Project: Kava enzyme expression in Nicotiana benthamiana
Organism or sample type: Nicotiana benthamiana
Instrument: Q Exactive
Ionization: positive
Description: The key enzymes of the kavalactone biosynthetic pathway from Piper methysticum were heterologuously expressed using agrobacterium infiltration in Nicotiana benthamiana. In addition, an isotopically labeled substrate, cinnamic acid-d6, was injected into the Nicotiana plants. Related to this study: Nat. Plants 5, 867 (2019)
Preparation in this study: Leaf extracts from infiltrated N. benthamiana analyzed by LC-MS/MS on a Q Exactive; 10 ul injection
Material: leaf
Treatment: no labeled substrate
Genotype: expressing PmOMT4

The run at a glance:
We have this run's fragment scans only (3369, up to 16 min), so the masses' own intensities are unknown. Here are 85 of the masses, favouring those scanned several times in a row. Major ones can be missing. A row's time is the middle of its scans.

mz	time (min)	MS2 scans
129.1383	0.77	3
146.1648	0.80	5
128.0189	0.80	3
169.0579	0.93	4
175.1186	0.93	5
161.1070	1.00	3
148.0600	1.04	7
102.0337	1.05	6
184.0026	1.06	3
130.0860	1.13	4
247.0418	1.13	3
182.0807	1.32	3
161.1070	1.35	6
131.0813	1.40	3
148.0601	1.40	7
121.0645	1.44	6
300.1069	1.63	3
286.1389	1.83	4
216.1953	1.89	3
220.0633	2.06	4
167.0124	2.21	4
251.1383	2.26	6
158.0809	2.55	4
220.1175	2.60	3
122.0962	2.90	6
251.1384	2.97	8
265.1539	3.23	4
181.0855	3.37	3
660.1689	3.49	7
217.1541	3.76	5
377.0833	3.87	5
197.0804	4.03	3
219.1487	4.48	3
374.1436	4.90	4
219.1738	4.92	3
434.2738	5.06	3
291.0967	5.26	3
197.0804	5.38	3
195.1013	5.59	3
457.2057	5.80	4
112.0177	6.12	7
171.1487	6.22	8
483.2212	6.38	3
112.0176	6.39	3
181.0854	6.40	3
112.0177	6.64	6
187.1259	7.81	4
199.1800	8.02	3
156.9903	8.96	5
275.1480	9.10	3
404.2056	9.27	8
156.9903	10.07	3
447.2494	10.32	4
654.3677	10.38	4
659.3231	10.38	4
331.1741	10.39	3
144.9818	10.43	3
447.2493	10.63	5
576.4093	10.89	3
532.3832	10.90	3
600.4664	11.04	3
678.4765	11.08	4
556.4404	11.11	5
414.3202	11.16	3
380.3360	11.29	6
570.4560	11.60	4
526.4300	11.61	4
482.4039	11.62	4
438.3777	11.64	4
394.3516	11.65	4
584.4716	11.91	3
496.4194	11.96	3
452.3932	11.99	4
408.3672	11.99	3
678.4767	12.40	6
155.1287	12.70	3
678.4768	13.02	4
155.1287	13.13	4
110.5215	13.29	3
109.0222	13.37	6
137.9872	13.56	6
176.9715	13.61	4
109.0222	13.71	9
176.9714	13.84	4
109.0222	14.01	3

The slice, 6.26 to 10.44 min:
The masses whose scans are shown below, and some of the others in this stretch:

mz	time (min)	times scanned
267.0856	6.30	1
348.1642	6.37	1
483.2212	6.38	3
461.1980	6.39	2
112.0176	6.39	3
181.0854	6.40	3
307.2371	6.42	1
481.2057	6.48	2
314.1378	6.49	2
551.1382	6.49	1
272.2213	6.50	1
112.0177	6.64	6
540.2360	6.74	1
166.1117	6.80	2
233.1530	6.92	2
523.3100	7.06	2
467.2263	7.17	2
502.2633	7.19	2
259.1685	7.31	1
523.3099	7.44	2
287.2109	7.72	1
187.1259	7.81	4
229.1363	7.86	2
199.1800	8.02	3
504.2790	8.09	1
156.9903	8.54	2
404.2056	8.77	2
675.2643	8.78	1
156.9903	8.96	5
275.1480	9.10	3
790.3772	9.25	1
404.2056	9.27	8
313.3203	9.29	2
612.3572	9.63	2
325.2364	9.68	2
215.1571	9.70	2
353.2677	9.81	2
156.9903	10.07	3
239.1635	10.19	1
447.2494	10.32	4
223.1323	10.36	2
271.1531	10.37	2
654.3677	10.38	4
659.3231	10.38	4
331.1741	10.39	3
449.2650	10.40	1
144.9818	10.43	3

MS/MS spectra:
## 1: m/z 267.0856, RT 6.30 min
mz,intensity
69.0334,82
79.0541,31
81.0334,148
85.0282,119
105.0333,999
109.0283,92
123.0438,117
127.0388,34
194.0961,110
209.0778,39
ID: Composition C13H15O6+; not identified further. Likely class: Benzene and substituted derivatives.
Peak assignments: 123.0438 C7H7O2+; 109.0283 C6H5O2+; 105.0333 C7H5O+; 85.0282 C4H5O2+; 81.0334 C5H5O+; 69.0334 C4H5O+
Structure candidates, most likely first: vacciniin, O=C(OCC1OC(O)C(O)C(O)C1O)c1ccccc1 as [M+H-H2O]+, p=42%; O=C(OC1C(CO)OC(O)C(O)C1O)c1ccccc1 as [M+H-H2O]+, p=4%; O=C(OC1C(O)C2COC(O2)C1O)c1ccccc1 as [M+H]+, p=3%; O=C(OC1C2OCC(O2)C(O)C1O)c1ccccc1 as [M+H]+, p=3%; O=C(OC1C2COC(O2)C(O)C1O)c1ccccc1 as [M+H]+, p=3%; something else, p=45%

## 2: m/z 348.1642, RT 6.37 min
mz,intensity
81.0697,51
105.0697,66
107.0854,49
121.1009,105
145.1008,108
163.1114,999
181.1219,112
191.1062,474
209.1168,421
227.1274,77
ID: Likely formula C15H22O8 ([M+NH4]+, ion C15H26NO8+).
Peak assignments: 227.1274 C12H19O4+; 209.1168 C12H17O3+; 191.1062 C12H15O2+; 181.1219 C11H17O2+; 163.1114 C11H15O+; 145.1008 C11H13+; 121.1009 C9H13+; 107.0854 C8H11+; 105.0697 C8H9+; 81.0697 C6H9+

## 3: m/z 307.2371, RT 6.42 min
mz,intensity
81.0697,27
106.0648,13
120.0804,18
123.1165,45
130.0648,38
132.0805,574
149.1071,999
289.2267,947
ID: Likely formula C18H30N2O2 ([M+H]+, ion C18H31N2O2+).
Peak assignments: 289.2267 C18H29N2O+; 149.1071 C9H13N2+; 132.0805 C9H10N+; 123.1165 C9H15+
Structure candidates for C18H30N2O2 [M+H]+, most likely first: CC(C)CCCCCC(=O)NCCCC(O)c1cccnc1 (in silico), p=16%; CCCCCCCCC(=O)NCCCC(O)c1cccnc1 (in silico), p=3%; something else, p=81%

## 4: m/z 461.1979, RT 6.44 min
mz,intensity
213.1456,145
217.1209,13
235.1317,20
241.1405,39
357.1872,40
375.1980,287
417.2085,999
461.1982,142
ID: Best ion formula, uncertain: C19H34NaO11+.
Peak assignments: 461.1982 C19H34NaO11+ precursor; 417.2085 C18H34NaO9+; 375.1980 C16H32NaO8+; 357.1872 C16H30NaO7+; 213.1456 C10H22NaO3+

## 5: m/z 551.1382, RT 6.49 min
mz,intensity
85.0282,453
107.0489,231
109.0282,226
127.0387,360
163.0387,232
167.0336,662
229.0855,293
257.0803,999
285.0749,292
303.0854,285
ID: Likely formula C25H26O14 ([M+H]+, ion C25H27O14+). Likely class: Flavonoids.
Peak assignments: 303.0854 C16H15O6+; 285.0749 C16H13O5+; 257.0803 C15H13O4+; 229.0855 C14H13O3+; 167.0336 C8H7O4+; 163.0387 C9H7O3+; 127.0387 C6H7O3+; 109.0282 C6H5O2+; 107.0489 C7H7O+; 85.0282 C4H5O2+
Structure candidates for C25H26O14 [M+H]+, most likely first: COc1cc(O)c2c(c1)OC(c1ccc(O)cc1)C(OC1OC(COC(=O)CC(=O)O)C(O)C(O)C1O)C2=O (in silico), p=10%; something else, p=90%

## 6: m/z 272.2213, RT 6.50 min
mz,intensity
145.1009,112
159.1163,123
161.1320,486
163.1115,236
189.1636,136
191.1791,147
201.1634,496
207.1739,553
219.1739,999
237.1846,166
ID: Likely formula C15H26O3 ([M+NH4]+, ion C15H30NO3+).
Peak assignments: 237.1846 C15H25O2+; 219.1739 C15H23O+; 207.1739 C14H23O+; 201.1634 C15H21+; 191.1791 C14H23+; 189.1636 C14H21+; 161.1320 C12H17+; 159.1163 C12H15+; 145.1009 C11H13+

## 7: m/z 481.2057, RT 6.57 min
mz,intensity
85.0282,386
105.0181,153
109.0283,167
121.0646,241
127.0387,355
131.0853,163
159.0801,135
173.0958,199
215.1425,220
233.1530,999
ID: Composition C24H33O10+; not identified further.
Peak assignments: 233.1530 C15H21O2+; 215.1425 C15H19O+; 173.0958 C12H13O+; 159.0801 C11H11O+; 131.0853 C10H11+; 127.0387 C6H7O3+; 121.0646 C8H9O+; 109.0283 C6H5O2+; 105.0181 C3H5O4+; 85.0282 C4H5O2+

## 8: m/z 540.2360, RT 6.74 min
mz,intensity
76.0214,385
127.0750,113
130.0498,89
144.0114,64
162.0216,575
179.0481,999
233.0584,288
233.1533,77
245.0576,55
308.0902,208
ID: Likely formula C25H37N3O8S ([M+H]+, ion C25H38N3O8S+). Likely class: Carboxylic acids and derivatives.
Peak assignments: 308.0902 C10H18N3O6S+; 233.1533 C15H21O2+; 162.0216 C5H8NO3S+; 144.0114 C5H6NO2S+; 130.0498 C5H8NO3+; 127.0750 C7H11O2+; 76.0214 C2H6NS+

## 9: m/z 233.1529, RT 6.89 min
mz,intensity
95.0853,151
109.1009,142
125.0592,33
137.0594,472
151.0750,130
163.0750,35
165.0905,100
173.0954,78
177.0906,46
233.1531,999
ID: Likely formula C15H20O2 ([M+H]+, ion C15H21O2+).
Peak assignments: 233.1531 C15H21O2+ precursor; 177.0906 C11H13O2+; 173.0954 C12H13O+; 165.0905 C10H13O2+; 163.0750 C10H11O2+; 151.0750 C9H11O2+; 137.0594 C8H9O2+; 125.0592 C7H9O2+; 109.1009 C8H13+; 95.0853 C7H11+

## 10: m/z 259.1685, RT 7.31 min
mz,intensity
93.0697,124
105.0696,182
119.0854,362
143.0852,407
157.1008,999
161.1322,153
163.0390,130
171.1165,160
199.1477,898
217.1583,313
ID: Composition C17H23O2+; not identified further. Likely class: Prenol lipids.
Peak assignments: 217.1583 C15H21O+; 199.1477 C15H19+; 171.1165 C13H15+; 161.1322 C12H17+; 157.1008 C12H13+; 143.0852 C11H11+; 119.0854 C9H11+; 105.0696 C8H9+; 93.0697 C7H9+

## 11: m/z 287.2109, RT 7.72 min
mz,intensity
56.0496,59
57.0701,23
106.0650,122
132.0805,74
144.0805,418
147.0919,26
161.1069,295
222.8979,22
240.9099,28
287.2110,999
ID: Likely formula C18H26N2O ([M+H]+, ion C18H27N2O+).
Peak assignments: 287.2110 C18H27N2O+ precursor; 161.1069 C10H13N2+; 147.0919 C9H11N2+; 144.0805 C10H10N+; 132.0805 C9H10N+; 106.0650 C7H8N+; 57.0701 C4H9+; 56.0496 C3H6N+
Structure candidates for C18H26N2O [M+H]+, most likely first: CCCCCCCC(=O)N1CC=CCC1c1cccnc1, p=48%; something else, p=52%

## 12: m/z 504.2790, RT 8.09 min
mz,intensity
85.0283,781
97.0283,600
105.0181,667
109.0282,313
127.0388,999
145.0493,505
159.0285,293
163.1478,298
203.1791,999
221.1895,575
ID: Likely formula C24H38O10 ([M+NH4]+, ion C24H42NO10+).
Peak assignments: 221.1895 C15H25O+; 203.1791 C15H23+; 163.1478 C12H19+; 159.0285 C6H7O5+; 145.0493 C6H9O4+; 127.0388 C6H7O3+; 109.0282 C6H5O2+; 105.0181 C3H5O4+; 97.0283 C5H5O2+; 85.0283 C4H5O2+

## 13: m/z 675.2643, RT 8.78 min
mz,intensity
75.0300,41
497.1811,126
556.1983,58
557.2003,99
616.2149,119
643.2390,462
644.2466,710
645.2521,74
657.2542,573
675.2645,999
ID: Level 4: C32H39FN4O11 | [M+H]+.
Peak assignments: 675.2645 C32H40FN4O11+ precursor; 657.2542 C32H38FN4O10+; 644.2466 C31H37FN4O10+•; 643.2390 C31H36FN4O10+; 616.2149 C29H33FN4O10+•; 557.2003 C29H33O11+; 556.1983 C29H31FNO9+

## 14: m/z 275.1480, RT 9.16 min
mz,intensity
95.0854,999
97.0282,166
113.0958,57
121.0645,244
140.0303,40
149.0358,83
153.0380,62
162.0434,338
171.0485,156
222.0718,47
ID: Precursor loses C6H12O6 to 95.0854. Small ions: 121.0645 C8H9O+, 113.0958 C7H13O+, 97.0282 C5H5O2+, 95.0854 C7H11+.

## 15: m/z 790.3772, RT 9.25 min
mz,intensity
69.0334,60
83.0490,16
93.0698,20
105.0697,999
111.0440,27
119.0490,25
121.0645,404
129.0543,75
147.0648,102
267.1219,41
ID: Likely formula C22H26O6 ([2M+NH4]+, ion C44H56NO12+). This ion alone may not settle the call.
Peak assignments: 267.1219 C14H19O5+; 147.0648 C6H11O4+; 129.0543 C6H9O3+; 121.0645 C8H9O+; 105.0697 C8H9+; 69.0334 C4H5O+

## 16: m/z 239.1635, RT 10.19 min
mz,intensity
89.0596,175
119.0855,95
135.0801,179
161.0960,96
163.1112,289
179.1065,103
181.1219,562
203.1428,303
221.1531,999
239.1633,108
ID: Likely formula C14H22O3 ([M+H]+, ion C14H23O3+).
Peak assignments: 239.1633 C14H23O3+ precursor; 221.1531 C14H21O2+; 203.1428 C14H19O+; 181.1219 C11H17O2+; 179.1065 C11H15O2+; 163.1112 C11H15O+; 161.0960 C11H13O+; 135.0801 C9H11O+; 119.0855 C9H11+

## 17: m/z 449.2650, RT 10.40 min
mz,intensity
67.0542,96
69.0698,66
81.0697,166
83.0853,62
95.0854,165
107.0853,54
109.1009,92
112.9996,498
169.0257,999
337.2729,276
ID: Likely formula C22H41O7P ([M+H]+, ion C22H42O7P+). Likely class: Glycerophospholipids.
Peak assignments: 337.2729 C21H37O3+; 169.0257 C4H10O5P+; 112.9996 CH6O4P+; 109.1009 C8H13+; 107.0853 C8H11+; 95.0854 C7H11+; 83.0853 C6H11+; 81.0697 C6H9+; 69.0698 C5H9+; 67.0542 C5H7+
Structure candidates for C22H41O7P [M+H]+, most likely first: CCCCCC=CCC=CCCCCCCCC(=O)OCC(O)COP(=O)(O)OC, p=44%; CCCCCC=CCC=CCCCCCCCC(=O)OC(CO)COP(=O)(O)OC (in silico), p=5%; something else, p=51%

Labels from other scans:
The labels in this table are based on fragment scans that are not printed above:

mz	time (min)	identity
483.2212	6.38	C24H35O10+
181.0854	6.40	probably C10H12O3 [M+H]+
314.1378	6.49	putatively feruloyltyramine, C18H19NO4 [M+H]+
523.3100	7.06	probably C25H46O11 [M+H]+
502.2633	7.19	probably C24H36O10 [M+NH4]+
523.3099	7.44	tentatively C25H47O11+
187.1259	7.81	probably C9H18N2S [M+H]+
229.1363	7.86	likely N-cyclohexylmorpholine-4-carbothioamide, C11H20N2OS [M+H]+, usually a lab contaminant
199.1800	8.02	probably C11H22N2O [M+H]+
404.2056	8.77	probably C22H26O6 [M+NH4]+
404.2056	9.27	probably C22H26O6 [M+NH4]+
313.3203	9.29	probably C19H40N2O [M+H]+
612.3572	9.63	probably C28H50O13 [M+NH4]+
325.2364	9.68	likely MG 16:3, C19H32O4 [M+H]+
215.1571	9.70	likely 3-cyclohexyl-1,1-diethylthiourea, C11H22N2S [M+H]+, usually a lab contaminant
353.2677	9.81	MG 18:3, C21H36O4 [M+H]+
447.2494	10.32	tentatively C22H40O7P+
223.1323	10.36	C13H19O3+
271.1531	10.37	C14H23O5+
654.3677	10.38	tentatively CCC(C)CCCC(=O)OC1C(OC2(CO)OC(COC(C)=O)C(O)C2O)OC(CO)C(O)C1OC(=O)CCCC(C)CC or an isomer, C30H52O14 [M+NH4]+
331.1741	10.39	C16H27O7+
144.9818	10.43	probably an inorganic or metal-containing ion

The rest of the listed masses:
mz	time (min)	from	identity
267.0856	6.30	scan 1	C13H15O6+
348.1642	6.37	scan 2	probably C15H22O8 [M+NH4]+
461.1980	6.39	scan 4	tentatively C19H34NaO11+
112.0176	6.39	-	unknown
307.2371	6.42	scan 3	probably C18H30N2O2 [M+H]+
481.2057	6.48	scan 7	C24H33O10+
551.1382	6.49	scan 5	probably C25H26O14 [M+H]+
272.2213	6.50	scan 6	probably C15H26O3 [M+NH4]+
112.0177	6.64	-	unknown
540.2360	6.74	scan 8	probably C25H37N3O8S [M+H]+
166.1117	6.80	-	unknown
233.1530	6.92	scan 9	probably C15H20O2 [M+H]+
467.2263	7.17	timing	probably [M+H-H2O]+ of the molecule that gives 502.2633 (C24H36O10)
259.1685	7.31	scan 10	C17H23O2+
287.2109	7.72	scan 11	probably C18H26N2O [M+H]+
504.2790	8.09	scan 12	probably C24H38O10 [M+NH4]+
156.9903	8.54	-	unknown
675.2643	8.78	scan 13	probably C32H39FN4O11 [M+H]+
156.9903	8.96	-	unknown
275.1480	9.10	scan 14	unknown
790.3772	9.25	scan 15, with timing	probably [2M+NH4]+ of the molecule that gives 404.2056 (C22H26O6)
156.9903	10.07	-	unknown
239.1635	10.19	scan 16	probably C14H22O3 [M+H]+
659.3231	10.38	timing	probably [M+Na]+ of the molecule that gives 654.3677 (C30H52O14)
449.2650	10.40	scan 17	probably C22H41O7P [M+H]+

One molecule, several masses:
- At 7.19 min, 2 masses probably come from one molecule, C24H36O10: 502.2633 [M+NH4]+ and 467.2263 [M+H-H2O]+.
- At 9.27 min, 2 masses probably come from one molecule, C22H26O6: 404.2056 [M+NH4]+ and 790.3772 [2M+NH4]+.
- At 10.38 min, 2 masses probably come from one molecule, tentatively CCC(C)CCCC(=O)OC1C(OC2(CO)OC(COC(C)=O)C(O)C2O)OC(CO)C(O)C1OC(=O)CCCC(C)CC or an isomer (C30H52O14): 654.3677 [M+NH4]+ and 659.3231 [M+Na]+.